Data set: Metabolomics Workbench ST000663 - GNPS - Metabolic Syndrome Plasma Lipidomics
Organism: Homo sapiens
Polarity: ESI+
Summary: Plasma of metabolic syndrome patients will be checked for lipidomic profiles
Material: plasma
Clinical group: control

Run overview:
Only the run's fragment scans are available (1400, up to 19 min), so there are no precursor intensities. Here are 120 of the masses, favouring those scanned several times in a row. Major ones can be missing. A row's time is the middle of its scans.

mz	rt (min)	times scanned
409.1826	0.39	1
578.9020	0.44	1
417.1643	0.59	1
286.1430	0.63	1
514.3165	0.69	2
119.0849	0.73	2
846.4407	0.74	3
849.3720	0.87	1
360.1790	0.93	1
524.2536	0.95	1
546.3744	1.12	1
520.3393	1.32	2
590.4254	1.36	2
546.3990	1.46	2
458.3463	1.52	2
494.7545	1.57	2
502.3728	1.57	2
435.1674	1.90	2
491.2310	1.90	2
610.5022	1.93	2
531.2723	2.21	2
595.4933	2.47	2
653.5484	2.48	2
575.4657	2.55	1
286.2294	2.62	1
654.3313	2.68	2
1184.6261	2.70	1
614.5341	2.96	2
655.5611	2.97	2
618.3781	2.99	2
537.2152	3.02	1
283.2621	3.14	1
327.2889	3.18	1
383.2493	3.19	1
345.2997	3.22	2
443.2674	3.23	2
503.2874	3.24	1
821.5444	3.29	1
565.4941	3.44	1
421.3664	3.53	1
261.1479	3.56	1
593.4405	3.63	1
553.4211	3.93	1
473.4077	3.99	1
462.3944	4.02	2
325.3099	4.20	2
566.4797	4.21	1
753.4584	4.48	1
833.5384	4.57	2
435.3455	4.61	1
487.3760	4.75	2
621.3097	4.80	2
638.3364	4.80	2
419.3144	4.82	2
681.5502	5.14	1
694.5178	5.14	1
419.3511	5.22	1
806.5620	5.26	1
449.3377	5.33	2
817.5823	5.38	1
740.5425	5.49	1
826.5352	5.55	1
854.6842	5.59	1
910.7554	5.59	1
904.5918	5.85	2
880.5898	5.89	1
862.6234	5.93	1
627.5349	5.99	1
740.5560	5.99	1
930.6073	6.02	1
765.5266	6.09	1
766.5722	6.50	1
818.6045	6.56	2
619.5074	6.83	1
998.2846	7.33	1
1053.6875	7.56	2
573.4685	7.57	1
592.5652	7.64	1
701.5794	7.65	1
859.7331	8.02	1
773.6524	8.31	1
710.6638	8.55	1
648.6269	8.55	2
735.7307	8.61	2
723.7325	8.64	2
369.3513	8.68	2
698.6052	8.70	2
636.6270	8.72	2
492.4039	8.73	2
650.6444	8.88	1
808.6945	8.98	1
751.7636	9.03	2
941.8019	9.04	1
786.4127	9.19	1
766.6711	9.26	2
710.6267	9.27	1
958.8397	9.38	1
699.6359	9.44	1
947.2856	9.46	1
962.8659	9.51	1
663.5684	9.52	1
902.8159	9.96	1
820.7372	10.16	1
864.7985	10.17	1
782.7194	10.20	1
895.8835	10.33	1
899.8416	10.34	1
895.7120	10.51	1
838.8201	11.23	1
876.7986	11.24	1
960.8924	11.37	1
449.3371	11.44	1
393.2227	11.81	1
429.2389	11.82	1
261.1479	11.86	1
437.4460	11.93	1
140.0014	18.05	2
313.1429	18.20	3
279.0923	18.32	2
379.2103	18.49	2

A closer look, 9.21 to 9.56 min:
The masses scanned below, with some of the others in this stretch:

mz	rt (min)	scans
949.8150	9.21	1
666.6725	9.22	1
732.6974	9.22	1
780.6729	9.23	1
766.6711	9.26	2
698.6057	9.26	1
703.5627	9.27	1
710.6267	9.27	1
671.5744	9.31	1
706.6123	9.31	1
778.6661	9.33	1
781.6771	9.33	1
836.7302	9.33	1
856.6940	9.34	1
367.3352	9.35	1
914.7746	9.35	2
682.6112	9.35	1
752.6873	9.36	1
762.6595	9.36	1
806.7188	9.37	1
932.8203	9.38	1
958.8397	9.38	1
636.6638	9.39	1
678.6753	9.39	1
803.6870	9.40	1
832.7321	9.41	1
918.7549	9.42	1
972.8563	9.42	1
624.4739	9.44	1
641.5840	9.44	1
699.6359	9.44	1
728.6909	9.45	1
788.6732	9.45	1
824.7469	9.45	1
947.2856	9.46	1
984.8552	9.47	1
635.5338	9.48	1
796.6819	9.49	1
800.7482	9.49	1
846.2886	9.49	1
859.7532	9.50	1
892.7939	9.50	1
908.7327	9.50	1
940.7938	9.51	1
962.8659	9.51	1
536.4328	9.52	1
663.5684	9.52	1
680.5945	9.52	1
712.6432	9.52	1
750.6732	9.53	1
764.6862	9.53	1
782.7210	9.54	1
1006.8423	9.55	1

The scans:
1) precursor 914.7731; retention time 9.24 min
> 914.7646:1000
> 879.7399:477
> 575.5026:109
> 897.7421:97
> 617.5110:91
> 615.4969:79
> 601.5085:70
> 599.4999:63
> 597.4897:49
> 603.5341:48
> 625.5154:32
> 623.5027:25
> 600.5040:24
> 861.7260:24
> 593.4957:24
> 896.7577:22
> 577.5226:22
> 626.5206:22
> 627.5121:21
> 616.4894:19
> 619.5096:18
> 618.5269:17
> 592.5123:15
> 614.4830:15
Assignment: Best ion formula, uncertain: C57H102NO7+. What was isolated is the M+2 isotope of that ion.

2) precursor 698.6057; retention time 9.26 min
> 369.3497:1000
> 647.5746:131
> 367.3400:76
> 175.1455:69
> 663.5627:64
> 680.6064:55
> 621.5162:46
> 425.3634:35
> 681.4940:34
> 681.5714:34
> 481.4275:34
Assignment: The ion is C45H80NO4+. This scan alone may not settle the call.

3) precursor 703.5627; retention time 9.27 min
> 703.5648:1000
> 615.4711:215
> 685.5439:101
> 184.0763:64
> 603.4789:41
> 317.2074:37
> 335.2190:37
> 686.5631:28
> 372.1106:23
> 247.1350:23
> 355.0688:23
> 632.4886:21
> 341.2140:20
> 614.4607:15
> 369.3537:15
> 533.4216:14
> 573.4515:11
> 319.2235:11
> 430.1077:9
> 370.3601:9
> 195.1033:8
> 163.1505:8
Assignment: Best ion formula, uncertain: C45H76NaO4+. Another ion of the same compound would help confirm this.

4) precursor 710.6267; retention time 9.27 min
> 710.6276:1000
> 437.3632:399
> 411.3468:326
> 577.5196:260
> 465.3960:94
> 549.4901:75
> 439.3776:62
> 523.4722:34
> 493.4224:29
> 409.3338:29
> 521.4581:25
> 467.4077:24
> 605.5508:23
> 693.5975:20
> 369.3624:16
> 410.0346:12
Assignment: Level 3: TG 40:1 | C43H80O6 | [M+NH4]+.
Peaks:
409.3338: C25H45O4+
411.3468: C25H47O4+
437.3632: C27H49O4+
439.3776: C27H51O4+
465.3960: C29H53O4+
521.4581: C33H61O4+
523.4722: C33H63O4+
549.4901: C35H65O4+
577.5196: C37H69O4+
605.5508: C39H73O4+
710.6276: precursor

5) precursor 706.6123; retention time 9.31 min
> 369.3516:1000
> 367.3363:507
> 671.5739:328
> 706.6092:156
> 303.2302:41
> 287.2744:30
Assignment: Lipid CE 20:4;O (C47H76O3, [M+NH4]+); chains and positions are not fixed.
Peaks:
367.3363: C27H43+
369.3516: C27H45+
706.6092: precursor

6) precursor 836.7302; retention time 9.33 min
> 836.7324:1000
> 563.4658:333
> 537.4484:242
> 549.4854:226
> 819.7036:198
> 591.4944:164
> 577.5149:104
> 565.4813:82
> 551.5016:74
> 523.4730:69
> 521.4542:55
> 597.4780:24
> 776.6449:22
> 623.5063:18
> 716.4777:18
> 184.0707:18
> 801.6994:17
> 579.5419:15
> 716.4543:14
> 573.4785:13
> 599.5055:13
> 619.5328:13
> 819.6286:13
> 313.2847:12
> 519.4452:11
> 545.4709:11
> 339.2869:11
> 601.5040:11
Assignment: Best ion formula, uncertain: C51H98NO7+. This scan alone may not settle the call.

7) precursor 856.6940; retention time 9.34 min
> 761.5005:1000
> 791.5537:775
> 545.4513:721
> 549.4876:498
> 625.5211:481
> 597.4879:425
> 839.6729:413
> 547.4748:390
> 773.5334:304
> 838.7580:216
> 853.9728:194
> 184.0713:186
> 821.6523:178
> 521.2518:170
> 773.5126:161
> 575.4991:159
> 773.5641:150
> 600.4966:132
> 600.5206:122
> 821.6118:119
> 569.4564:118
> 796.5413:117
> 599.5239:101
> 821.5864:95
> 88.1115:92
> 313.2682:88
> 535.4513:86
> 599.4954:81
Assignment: Precursor loses NH3 to 839.6729. Low-mass fragments fit 88.1115 C5H14N+.

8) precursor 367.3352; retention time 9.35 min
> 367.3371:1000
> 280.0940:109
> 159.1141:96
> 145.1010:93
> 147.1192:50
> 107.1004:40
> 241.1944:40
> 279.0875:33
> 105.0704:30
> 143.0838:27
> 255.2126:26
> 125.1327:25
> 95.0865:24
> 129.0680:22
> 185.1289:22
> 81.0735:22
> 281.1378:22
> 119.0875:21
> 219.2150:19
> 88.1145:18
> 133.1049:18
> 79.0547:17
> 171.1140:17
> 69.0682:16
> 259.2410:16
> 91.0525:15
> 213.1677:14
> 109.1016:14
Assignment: The ion is C27H43+.

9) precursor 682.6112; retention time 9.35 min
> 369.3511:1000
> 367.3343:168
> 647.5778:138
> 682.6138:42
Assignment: Lipid CE 18:2;O (C45H76O3, [M+NH4]+); chains and positions are not fixed.
Peaks:
369.3511: C27H45+
647.5778: C45H75O2+ loss of H2O + NH3
682.6138: precursor

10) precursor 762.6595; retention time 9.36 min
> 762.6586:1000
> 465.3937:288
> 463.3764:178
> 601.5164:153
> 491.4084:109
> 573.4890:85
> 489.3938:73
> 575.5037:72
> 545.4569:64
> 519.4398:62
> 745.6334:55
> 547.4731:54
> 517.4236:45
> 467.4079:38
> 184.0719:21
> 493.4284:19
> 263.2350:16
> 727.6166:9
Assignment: triacylglycerol; TG 44:3; C47H84O6; [M+NH4]+. Sum composition; the individual chains are not resolved.
Peaks:
465.3937: C29H53O4+
489.3938: C31H53O4+
491.4084: C31H55O4+
493.4284: C31H57O4+
517.4236: C33H57O4+
519.4398: C33H59O4+
545.4569: C35H61O4+
547.4731: C35H63O4+
573.4890: C37H65O4+
575.5037: C37H67O4+
745.6334: C47H85O6+ loss of NH3
762.6586: precursor

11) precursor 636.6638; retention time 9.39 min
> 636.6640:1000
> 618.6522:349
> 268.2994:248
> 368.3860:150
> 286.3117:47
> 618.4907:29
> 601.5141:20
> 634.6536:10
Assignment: The ion is C42H86NO2+. This scan alone may not settle the call.

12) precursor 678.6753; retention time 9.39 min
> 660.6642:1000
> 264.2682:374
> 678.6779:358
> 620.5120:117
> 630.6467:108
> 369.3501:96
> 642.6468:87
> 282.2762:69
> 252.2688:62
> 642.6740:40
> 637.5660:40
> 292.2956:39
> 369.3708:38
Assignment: Tentative formulas, best first: C44H88NO3+, score 0.93. Top candidate: [M+H]+ of C44H87NO3. Assuming C44H88NO3+: assigned product ions: 660.6642 C44H86NO2+, 264.2682 C18H34N+, 252.2688 C17H34N+.

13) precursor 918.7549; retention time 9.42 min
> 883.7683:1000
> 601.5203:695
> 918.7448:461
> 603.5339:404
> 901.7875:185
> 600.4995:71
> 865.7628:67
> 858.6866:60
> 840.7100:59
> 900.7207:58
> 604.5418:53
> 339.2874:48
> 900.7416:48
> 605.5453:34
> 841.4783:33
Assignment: Best ion formula, uncertain: C59H100NO6+.

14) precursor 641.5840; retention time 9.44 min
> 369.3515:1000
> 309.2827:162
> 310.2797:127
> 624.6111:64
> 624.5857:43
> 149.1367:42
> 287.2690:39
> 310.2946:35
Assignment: Tentative formulas, best first: C43H77O3+, score 0.30.

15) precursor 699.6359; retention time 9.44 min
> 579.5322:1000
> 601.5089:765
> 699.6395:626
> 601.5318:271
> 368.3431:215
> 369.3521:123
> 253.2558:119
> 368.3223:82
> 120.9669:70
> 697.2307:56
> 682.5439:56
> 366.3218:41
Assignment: Likely inorganic or metal-containing ion.

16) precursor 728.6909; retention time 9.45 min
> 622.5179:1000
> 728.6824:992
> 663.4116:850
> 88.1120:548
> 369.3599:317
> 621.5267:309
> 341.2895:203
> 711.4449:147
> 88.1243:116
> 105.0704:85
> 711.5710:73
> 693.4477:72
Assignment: Low-mass fragments fit 105.0704 C8H9+, 88.1120 C5H14N+.

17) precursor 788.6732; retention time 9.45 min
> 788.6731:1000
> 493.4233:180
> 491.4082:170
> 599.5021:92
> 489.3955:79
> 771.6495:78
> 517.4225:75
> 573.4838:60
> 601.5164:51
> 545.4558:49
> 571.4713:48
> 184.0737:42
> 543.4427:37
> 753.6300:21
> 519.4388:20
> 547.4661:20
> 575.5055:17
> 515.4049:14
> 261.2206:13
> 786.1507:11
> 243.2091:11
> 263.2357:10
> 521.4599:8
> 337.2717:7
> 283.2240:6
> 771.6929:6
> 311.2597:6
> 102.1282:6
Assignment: Level 3: TG 46:4 | C49H86O6 | [M+NH4]+.
Peaks:
261.2206: C18H29O+
489.3955: C31H53O4+
491.4082: C31H55O4+
521.4599: C33H61O4+
543.4427: C35H59O4+
545.4558: C35H61O4+
571.4713: C37H63O4+
575.5055: C37H67O4+
599.5021: C39H67O4+
771.6495: C49H87O6+ loss of NH3
788.6731: precursor

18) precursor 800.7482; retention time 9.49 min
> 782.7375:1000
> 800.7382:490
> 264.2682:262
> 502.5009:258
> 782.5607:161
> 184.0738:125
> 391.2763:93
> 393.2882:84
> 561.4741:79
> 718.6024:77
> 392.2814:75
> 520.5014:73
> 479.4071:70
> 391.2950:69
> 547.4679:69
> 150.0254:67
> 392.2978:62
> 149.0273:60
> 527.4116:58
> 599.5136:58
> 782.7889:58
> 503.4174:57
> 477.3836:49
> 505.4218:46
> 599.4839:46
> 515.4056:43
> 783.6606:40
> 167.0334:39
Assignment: Probably Cer 52:4;O3, C52H97NO4, as [M+H]+. This scan alone may not settle the call.
Peaks:
264.2682: C18H34N+
392.2814: C23H38NO4+
502.5009: C34H64NO+
782.7375: C52H96NO3+ loss of H2O

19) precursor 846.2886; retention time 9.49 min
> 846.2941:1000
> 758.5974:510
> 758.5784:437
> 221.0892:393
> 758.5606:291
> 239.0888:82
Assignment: Likely siloxane background ion. This scan alone may not settle the call.

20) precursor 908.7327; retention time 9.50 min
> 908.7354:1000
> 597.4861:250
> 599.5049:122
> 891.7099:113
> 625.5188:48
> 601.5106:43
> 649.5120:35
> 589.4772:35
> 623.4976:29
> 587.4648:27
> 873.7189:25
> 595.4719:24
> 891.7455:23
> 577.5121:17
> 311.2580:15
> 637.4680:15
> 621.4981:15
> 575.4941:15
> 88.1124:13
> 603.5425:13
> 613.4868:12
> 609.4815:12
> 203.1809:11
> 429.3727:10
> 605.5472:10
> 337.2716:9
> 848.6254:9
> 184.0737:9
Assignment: Likely formula C57H94O7 ([M+NH4]+, ion C57H98NO7+).
Peaks:
203.1809: C15H23+
311.2580: C19H35O3+
595.4719: C39H63O4+
597.4861: C39H65O4+
599.5049: C39H67O4+
601.5106: C38H67NO4+•
613.4868: C39H65O5+
625.5188: C41H69O4+
891.7099: C57H95O7+ loss of NH3
908.7354: precursor

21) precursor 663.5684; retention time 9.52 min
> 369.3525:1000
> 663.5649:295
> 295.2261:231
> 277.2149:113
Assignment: Best ion formula, uncertain: C45H75O3+. Another ion of the same compound would help confirm this.
Peaks:
295.2261: C18H31O3+
369.3525: C27H45+
663.5649: precursor

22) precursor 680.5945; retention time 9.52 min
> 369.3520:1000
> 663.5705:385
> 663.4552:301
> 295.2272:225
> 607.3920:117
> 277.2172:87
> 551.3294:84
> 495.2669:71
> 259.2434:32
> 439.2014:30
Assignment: Likely formula C45H74O3 ([M+NH4]+, ion C45H78NO3+).
Peaks:
277.2172: C18H29O2+
295.2272: C18H31O3+
369.3520: C27H45+
663.5705: C45H75O3+ loss of NH3

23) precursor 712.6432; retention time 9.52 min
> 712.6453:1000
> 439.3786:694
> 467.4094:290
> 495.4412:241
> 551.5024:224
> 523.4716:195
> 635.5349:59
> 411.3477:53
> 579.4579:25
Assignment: Level 3: TG 40:0 | C43H82O6 | [M+NH4]+. Only the total of carbons and double bonds is known.
Peaks:
411.3477: C25H47O4+
439.3786: C27H51O4+
467.4094: C29H55O4+
495.4412: C31H59O4+
523.4716: C33H63O4+
551.5024: C35H67O4+
712.6453: precursor

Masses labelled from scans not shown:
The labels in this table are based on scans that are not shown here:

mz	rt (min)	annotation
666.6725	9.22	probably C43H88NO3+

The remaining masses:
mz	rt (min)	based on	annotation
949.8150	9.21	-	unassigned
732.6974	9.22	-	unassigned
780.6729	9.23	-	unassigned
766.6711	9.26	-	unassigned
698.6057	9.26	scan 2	probably C45H80NO4+
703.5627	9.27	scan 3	tentatively C45H76NaO4+
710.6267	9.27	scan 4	TG 40:1, C43H80O6 [M+NH4]+
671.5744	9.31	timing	probably [M+H-H2O]+ of the molecule that gives 706.6123 (CE 20:4;O)
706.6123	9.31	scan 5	CE 20:4;O, C47H76O3 [M+NH4]+
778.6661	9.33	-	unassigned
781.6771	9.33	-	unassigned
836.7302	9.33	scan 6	tentatively C51H98NO7+
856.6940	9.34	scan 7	unassigned
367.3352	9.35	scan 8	probably C27H43+
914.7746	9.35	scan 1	perhaps an isotope peak of C57H102NO7+
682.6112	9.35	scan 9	CE 18:2;O, C45H76O3 [M+NH4]+
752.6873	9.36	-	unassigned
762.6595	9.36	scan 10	TG 44:3, C47H84O6 [M+NH4]+
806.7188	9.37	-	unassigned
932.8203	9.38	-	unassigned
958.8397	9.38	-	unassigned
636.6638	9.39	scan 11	probably C42H86NO2+
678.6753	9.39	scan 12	unassigned
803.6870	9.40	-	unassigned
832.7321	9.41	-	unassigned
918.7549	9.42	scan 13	tentatively C59H100NO6+
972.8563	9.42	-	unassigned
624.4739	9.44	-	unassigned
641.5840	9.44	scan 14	unassigned
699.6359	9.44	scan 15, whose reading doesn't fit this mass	unassigned
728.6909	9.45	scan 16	unassigned
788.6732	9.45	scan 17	TG 46:4, C49H86O6 [M+NH4]+
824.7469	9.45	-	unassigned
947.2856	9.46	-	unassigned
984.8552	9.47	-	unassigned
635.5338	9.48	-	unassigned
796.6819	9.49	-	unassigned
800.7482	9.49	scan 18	likely Cer 52:4;O3, C52H97NO4 [M+H]+
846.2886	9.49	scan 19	probably a siloxane background ion
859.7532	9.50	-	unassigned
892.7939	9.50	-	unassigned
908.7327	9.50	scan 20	probably C57H94O7 [M+NH4]+
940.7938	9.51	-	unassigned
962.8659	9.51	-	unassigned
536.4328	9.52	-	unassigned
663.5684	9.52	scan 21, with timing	probably [M+H]+ of the molecule that gives 680.5945 (C45H74O3)
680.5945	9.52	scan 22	probably C45H74O3 [M+NH4]+
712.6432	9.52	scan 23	TG 40:0, C43H82O6 [M+NH4]+
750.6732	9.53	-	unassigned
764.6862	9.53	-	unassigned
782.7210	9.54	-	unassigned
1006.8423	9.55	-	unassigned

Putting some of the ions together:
- At 9.31 min, 2 masses probably come from one molecule, CE 20:4;O (C47H76O3): 706.6123 [M+NH4]+ and 671.5744 [M+H-H2O]+.
- At 9.52 min, 2 masses probably come from one molecule, C45H74O3: 680.5945 [M+NH4]+ and 663.5684 [M+H]+.